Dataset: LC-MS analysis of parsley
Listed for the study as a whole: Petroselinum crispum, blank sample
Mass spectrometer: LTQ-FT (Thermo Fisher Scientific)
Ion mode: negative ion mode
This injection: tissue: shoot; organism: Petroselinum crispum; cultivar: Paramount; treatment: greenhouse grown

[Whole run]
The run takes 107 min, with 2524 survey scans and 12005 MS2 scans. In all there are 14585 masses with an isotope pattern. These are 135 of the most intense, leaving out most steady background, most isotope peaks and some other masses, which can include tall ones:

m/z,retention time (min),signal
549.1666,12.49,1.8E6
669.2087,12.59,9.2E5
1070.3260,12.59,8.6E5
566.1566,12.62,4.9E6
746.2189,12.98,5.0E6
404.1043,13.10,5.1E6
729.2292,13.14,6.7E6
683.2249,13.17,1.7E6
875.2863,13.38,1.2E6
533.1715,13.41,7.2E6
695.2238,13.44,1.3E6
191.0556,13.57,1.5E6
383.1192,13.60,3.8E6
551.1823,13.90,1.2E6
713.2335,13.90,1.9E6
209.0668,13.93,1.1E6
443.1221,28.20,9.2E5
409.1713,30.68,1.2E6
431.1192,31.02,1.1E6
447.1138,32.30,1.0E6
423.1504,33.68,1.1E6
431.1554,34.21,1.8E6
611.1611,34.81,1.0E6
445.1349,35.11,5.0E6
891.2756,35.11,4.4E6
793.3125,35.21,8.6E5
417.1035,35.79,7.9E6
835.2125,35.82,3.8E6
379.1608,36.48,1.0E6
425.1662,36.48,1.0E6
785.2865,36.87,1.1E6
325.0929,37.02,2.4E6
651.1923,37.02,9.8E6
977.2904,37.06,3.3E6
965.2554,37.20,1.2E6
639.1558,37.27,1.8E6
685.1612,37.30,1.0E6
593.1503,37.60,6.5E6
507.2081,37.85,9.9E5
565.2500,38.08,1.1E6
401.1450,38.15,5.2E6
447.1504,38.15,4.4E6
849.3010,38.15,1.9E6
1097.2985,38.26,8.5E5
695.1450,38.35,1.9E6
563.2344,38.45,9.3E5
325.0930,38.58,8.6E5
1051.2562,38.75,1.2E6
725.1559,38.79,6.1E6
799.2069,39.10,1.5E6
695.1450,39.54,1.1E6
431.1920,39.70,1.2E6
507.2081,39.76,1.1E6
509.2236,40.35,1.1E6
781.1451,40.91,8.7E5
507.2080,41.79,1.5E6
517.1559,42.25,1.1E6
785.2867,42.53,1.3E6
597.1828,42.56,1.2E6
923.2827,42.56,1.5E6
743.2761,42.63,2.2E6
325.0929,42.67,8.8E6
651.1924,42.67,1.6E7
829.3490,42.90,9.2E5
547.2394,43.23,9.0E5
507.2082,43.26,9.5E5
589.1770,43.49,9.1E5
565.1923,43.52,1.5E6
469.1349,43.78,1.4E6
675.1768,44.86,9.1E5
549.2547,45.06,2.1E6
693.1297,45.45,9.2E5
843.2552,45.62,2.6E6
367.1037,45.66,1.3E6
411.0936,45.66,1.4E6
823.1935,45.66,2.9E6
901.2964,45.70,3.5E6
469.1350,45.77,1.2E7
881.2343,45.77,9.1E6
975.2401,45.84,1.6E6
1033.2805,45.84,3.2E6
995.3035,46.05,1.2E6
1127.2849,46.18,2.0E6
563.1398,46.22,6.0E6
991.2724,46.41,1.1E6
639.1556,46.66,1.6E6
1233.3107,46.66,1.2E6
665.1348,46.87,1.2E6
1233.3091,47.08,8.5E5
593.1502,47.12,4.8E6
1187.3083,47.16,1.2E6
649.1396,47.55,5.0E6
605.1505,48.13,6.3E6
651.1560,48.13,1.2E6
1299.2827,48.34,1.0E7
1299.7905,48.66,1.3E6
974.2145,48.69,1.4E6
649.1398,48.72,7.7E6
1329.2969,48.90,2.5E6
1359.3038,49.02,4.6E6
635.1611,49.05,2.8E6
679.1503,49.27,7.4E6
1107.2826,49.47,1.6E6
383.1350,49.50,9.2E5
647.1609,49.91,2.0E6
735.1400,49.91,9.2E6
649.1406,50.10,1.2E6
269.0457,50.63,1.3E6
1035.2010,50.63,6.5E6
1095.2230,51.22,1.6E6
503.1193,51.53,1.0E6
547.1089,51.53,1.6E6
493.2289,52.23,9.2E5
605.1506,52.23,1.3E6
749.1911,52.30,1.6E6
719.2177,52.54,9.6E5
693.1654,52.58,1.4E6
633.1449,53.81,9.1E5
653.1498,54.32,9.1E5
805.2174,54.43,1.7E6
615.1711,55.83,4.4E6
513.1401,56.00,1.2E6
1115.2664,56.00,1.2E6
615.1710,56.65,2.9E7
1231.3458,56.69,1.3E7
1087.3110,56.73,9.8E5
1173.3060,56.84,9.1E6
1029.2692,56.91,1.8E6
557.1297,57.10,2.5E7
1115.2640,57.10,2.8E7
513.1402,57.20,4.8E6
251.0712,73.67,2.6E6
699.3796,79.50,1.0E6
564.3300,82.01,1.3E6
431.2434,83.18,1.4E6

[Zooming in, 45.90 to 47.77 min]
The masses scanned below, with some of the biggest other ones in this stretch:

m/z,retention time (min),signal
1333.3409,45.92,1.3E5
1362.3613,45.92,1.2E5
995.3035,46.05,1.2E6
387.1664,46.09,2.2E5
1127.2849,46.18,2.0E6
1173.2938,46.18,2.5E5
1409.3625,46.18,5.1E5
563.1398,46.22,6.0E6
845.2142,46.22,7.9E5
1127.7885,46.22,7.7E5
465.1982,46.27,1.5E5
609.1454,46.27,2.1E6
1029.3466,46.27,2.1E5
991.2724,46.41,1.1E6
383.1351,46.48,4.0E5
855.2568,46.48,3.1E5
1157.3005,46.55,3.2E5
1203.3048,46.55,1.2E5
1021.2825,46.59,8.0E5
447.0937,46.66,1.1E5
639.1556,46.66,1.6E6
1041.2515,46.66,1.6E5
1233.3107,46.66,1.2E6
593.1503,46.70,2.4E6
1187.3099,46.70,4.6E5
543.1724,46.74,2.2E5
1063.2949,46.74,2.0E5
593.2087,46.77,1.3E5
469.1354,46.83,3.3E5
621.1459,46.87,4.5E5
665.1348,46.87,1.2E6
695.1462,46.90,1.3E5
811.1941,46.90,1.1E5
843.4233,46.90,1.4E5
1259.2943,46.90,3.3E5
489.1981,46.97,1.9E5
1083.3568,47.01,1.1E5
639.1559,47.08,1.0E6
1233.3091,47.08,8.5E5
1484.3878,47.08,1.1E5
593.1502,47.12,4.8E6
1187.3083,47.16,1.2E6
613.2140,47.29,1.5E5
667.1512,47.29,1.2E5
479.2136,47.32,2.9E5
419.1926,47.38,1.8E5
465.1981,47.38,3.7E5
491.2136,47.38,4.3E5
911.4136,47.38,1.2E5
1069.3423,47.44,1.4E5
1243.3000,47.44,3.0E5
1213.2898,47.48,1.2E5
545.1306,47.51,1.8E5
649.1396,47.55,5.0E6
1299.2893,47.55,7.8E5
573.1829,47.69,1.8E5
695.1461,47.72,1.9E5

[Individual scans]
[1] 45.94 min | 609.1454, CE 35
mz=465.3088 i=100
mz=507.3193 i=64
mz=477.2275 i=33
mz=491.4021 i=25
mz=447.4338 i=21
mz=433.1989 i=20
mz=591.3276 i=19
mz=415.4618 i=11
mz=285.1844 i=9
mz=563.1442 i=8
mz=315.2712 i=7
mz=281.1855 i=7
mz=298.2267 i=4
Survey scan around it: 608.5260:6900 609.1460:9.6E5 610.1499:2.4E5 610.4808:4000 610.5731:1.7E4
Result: The ion is C27H29O16-. Much of the strong signal is not assigned to this ion.

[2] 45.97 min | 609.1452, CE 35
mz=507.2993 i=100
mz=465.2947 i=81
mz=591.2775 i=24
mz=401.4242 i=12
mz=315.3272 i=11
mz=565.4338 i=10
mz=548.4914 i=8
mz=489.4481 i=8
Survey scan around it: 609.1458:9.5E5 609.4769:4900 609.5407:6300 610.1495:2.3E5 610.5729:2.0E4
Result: Best ion formula, uncertain: C27H29O16-. Much of the strong signal is not assigned to this ion.

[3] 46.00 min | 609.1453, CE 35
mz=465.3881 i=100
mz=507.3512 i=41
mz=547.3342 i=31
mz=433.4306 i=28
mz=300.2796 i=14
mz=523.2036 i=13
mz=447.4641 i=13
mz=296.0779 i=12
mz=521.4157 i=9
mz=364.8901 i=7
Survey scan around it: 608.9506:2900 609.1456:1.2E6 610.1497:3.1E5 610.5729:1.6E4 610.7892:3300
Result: Best ion formula, uncertain: C27H29O16-. Much of the strong signal is not assigned to this ion.

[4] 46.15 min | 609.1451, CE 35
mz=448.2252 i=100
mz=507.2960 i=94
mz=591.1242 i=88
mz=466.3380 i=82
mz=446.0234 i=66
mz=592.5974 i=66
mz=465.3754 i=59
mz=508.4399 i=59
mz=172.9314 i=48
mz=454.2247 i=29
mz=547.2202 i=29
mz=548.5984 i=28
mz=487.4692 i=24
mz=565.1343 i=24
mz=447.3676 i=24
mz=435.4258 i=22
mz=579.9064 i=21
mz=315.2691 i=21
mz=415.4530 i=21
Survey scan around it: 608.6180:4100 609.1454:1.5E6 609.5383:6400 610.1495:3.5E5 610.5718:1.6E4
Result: Best ion formula, uncertain: C27H29O16-. Much of the strong signal is not assigned to this ion.

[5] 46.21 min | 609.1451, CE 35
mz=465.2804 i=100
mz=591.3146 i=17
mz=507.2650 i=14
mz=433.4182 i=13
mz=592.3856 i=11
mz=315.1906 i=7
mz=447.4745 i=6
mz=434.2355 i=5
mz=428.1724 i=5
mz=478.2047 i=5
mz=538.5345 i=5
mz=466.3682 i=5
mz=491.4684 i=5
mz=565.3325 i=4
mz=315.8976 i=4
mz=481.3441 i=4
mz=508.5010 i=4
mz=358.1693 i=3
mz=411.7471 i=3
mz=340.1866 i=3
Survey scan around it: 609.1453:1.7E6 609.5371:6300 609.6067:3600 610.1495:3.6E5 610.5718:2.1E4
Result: The ion is C27H29O16-. This scan alone may not settle the call. Much of the strong signal is not assigned to this ion.

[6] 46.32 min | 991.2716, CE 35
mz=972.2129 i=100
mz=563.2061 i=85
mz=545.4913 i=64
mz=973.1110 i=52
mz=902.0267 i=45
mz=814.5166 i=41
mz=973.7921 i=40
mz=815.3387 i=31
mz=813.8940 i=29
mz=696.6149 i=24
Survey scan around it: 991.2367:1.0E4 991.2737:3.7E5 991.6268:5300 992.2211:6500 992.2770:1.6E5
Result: Best ion formula, uncertain: C45H51O25-. Much of the strong signal is not assigned to this ion.

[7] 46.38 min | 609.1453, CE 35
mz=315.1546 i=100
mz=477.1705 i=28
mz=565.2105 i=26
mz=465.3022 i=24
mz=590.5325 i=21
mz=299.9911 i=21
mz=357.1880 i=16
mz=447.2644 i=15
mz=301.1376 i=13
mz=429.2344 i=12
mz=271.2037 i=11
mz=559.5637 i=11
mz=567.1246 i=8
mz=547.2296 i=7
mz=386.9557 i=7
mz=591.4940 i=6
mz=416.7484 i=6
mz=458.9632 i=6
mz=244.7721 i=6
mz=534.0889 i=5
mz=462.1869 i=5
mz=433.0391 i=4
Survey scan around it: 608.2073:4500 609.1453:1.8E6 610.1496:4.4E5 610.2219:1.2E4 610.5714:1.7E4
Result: The ion is C27H29O16-. This scan alone may not settle the call. Much of the strong signal is not assigned to this ion.

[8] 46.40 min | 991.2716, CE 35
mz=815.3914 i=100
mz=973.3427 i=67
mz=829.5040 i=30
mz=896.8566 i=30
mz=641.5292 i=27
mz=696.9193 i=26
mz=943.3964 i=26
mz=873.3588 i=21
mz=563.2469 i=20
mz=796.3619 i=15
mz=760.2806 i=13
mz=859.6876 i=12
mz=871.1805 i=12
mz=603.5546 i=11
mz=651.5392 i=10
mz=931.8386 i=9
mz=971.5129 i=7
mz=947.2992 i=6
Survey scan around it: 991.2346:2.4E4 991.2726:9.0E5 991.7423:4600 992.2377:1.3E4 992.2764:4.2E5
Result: Ion C45H51O25-, likely [M+CH3COO]- of C43H48O23; structure open. Much of the strong signal is not assigned to this ion.

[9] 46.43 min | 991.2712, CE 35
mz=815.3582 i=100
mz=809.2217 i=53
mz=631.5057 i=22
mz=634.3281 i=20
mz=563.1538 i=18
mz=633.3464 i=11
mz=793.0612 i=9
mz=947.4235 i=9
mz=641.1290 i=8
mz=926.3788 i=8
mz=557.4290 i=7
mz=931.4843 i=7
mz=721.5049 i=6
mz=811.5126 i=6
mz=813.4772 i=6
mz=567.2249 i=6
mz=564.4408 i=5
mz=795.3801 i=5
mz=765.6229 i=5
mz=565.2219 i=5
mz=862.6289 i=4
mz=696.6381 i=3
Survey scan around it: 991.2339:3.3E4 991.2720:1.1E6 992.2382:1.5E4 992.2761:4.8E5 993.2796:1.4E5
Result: Best ion formula, uncertain: C45H51O25-. This scan alone may not settle the call. Much of the strong signal is not assigned to this ion.

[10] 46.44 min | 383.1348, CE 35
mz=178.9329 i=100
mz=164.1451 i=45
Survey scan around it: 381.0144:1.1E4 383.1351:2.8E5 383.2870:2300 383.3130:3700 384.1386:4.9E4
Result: Best ion formula, uncertain: C18H23O9-. This scan alone may not settle the call. Much of the strong signal is not assigned to this ion.

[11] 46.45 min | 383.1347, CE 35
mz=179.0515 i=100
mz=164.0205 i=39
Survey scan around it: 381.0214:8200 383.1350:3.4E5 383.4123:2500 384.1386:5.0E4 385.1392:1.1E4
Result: Best ion formula, uncertain: C18H23O9-. This scan alone may not settle the call.

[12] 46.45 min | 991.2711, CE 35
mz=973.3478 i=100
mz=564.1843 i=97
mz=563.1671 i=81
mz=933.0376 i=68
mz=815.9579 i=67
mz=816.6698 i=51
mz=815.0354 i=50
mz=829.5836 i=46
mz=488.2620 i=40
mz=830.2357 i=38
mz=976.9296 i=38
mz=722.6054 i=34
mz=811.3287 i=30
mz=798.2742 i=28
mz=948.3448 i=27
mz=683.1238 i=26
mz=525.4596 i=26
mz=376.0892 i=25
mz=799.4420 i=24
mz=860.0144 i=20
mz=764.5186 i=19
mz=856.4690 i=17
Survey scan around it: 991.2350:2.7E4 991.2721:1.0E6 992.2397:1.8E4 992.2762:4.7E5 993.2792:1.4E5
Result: Best ion formula, uncertain: C45H51O25-. Much of the strong signal is not assigned to this ion.

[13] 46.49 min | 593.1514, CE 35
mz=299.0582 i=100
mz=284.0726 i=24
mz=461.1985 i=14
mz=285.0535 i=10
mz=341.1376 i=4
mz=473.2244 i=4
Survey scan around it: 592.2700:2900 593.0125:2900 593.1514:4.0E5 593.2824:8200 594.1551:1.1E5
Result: Best ion formula, uncertain: C27H29O15-. This scan alone may not settle the call.

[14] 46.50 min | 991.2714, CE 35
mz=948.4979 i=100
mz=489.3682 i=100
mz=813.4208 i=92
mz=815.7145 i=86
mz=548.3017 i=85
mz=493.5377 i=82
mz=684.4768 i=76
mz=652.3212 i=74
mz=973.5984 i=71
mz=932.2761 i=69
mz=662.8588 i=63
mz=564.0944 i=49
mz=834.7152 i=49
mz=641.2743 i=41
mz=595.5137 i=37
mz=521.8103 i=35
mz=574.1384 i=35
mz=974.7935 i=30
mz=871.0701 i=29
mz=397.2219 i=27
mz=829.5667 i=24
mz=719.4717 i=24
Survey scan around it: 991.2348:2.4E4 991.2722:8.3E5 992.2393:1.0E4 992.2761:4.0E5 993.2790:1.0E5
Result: Best ion formula, uncertain: C45H51O25-. Much of the strong signal is not assigned to this ion.

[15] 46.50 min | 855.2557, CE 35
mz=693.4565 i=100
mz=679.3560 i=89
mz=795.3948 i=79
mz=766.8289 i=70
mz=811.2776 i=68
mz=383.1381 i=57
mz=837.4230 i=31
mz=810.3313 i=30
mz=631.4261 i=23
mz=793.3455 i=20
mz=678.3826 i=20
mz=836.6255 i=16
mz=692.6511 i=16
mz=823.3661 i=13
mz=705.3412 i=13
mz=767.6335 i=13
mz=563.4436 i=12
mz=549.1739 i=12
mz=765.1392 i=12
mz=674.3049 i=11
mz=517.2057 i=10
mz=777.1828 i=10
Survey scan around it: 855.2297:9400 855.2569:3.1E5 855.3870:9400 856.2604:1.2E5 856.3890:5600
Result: Best ion formula, uncertain: C38H47O22-. Much of the strong signal is not assigned to this ion.

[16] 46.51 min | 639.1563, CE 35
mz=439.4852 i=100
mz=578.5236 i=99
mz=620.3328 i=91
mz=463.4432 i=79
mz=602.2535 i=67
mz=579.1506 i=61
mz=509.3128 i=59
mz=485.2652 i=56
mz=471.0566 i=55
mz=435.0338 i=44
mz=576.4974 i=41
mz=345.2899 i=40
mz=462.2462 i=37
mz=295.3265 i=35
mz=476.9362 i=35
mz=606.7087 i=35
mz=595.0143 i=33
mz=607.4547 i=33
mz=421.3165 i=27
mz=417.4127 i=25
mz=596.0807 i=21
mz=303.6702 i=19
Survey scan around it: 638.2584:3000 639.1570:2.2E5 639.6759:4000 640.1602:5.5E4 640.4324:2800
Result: Best ion formula, uncertain: C28H31O17-. Much of the strong signal is not assigned to this ion.

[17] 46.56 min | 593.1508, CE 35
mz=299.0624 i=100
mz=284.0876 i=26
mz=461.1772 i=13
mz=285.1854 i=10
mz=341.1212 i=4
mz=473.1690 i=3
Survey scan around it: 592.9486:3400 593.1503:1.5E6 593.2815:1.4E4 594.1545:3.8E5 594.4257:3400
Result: Best ion formula, uncertain: C27H29O15-. This scan alone may not settle the call. (p = 0.69).
Peaks:
- 299.0624 C9H15O11-
- 285.1854 C19H25O2-
Structure candidates for C26H28O13 [M+HCOO]-, most likely first:
- COc1ccc2c(c1OC)OC1c3ccc(OC4OC(COC(=O)CC(=O)O)C(O)C(O)C4O)cc3OCC21 20%
- not listed 80%

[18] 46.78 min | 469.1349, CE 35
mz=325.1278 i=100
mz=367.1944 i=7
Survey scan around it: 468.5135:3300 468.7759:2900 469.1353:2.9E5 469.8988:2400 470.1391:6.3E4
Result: Best ion formula, uncertain: C21H25O12-.

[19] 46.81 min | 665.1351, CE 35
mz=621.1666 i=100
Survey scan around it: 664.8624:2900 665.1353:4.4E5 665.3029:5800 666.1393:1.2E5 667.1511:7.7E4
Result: Best ion formula, uncertain: C29H29O18-. This scan alone may not settle the call. Much of the strong signal is not assigned to this ion.

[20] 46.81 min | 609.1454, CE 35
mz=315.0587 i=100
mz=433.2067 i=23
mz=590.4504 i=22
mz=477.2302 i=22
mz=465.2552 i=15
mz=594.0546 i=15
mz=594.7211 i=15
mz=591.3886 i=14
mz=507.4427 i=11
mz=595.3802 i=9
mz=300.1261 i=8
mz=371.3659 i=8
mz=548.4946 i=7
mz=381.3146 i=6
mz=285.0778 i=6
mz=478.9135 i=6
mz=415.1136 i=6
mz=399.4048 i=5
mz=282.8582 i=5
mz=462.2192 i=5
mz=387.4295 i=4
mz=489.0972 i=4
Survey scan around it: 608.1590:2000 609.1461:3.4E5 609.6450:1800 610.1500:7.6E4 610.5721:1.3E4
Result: Best ion formula, uncertain: C27H29O16-. Much of the strong signal is not assigned to this ion.

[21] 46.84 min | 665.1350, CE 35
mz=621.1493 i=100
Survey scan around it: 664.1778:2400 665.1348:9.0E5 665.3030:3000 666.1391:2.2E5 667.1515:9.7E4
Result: Best ion formula, uncertain: C29H29O18-.

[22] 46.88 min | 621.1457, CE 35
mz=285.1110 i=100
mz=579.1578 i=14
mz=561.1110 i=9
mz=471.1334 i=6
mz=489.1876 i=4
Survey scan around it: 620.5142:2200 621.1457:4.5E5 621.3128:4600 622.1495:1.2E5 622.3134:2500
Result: Best ion formula, uncertain: C28H29O16-. This scan alone may not settle the call.

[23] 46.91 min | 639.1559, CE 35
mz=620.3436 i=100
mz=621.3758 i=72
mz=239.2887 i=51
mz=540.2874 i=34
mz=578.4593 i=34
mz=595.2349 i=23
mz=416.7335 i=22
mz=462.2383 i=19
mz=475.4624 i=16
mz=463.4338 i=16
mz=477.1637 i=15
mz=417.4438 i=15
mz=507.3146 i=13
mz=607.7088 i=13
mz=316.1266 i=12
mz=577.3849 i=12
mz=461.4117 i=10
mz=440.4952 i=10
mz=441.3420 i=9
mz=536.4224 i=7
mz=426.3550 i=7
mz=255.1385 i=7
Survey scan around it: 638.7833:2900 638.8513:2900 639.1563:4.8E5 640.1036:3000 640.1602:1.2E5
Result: Best ion formula, uncertain: C28H31O17-. Much of the strong signal is not assigned to this ion.

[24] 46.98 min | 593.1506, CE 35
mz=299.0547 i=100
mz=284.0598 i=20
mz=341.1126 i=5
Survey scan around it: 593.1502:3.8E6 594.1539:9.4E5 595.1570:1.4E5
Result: Best ion formula, uncertain: C27H29O15-.

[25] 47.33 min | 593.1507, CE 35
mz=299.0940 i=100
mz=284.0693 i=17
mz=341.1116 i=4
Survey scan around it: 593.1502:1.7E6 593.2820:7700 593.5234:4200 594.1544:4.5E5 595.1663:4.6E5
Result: Ion C27H29O15-, likely [M+HCOO]- of C26H28O13; structure open.

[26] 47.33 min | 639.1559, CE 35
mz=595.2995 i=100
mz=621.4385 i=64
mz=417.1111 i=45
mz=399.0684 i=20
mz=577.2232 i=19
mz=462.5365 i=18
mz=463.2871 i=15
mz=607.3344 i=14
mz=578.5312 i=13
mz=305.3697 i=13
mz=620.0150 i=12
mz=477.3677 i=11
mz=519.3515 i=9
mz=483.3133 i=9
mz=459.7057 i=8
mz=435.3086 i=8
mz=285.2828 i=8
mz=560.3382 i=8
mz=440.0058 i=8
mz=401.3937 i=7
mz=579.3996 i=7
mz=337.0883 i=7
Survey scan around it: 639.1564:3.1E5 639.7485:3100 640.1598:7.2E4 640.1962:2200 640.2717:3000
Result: Best ion formula, uncertain: C28H31O17-. Much of the strong signal is not assigned to this ion.

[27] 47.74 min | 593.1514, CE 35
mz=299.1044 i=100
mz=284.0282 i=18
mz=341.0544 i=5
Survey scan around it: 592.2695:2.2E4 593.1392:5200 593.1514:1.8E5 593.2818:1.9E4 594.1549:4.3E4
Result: Best ion formula, uncertain: C27H29O15-. This scan alone may not settle the call. Much of the strong signal is not assigned to this ion.

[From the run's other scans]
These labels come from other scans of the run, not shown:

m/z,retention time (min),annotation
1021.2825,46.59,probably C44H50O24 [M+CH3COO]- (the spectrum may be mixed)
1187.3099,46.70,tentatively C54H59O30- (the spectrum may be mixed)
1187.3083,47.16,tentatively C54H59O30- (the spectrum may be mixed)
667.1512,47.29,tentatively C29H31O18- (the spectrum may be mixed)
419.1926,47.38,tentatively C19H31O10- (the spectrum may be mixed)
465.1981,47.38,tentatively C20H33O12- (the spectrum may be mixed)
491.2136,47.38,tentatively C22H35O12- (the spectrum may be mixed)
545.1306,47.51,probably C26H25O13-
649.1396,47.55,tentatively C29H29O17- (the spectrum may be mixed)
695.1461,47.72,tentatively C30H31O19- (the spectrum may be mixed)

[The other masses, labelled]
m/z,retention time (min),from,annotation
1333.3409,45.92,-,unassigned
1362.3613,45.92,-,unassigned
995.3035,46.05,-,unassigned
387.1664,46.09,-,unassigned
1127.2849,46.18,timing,probably [2M-H]- of the molecule that gives 609.1454 (C26H28O14)
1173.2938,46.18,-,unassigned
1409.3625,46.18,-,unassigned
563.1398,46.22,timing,probably [M-H]- of the molecule that gives 609.1454 (C26H28O14)
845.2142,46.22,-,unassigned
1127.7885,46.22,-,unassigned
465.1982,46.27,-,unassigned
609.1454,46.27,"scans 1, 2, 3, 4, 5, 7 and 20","probably C27H29O16- (the spectrum may be mixed), which with 563.1398 and 1127.2849 fits [M+HCOO]- of C26H28O14"
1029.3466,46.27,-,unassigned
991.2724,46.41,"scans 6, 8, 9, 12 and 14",probably C43H48O23 [M+CH3COO]- (the spectrum may be mixed)
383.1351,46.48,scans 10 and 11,tentatively C18H23O9- (the spectrum may be mixed)
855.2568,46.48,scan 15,tentatively C38H47O22- (the spectrum may be mixed)
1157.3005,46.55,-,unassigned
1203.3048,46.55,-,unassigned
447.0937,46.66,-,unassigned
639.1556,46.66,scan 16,tentatively C28H31O17- (the spectrum may be mixed)
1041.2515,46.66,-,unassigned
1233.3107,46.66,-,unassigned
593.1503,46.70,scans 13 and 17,tentatively C27H29O15-
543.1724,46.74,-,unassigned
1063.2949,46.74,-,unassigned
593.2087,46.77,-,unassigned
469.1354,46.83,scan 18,tentatively C21H25O12-
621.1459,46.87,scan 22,tentatively C28H29O16-
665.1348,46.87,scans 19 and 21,tentatively C29H29O18- (the spectrum may be mixed)
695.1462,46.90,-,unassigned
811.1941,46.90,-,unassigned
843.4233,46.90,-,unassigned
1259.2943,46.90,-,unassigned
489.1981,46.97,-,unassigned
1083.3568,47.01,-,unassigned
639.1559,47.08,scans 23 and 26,tentatively C28H31O17- (the spectrum may be mixed)
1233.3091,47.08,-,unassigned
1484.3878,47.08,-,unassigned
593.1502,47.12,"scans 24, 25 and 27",probably C26H28O13 [M+HCOO]-
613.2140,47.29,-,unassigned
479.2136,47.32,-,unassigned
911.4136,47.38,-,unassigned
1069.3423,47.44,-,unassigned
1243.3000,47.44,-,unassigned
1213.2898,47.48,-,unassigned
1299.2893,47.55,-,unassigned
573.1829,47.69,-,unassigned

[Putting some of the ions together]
- At 46.27 min, 3 masses probably come from one molecule, C26H28O14: 609.1454 [M+HCOO]-, 563.1398 [M-H]- and 1127.2849 [2M-H]-.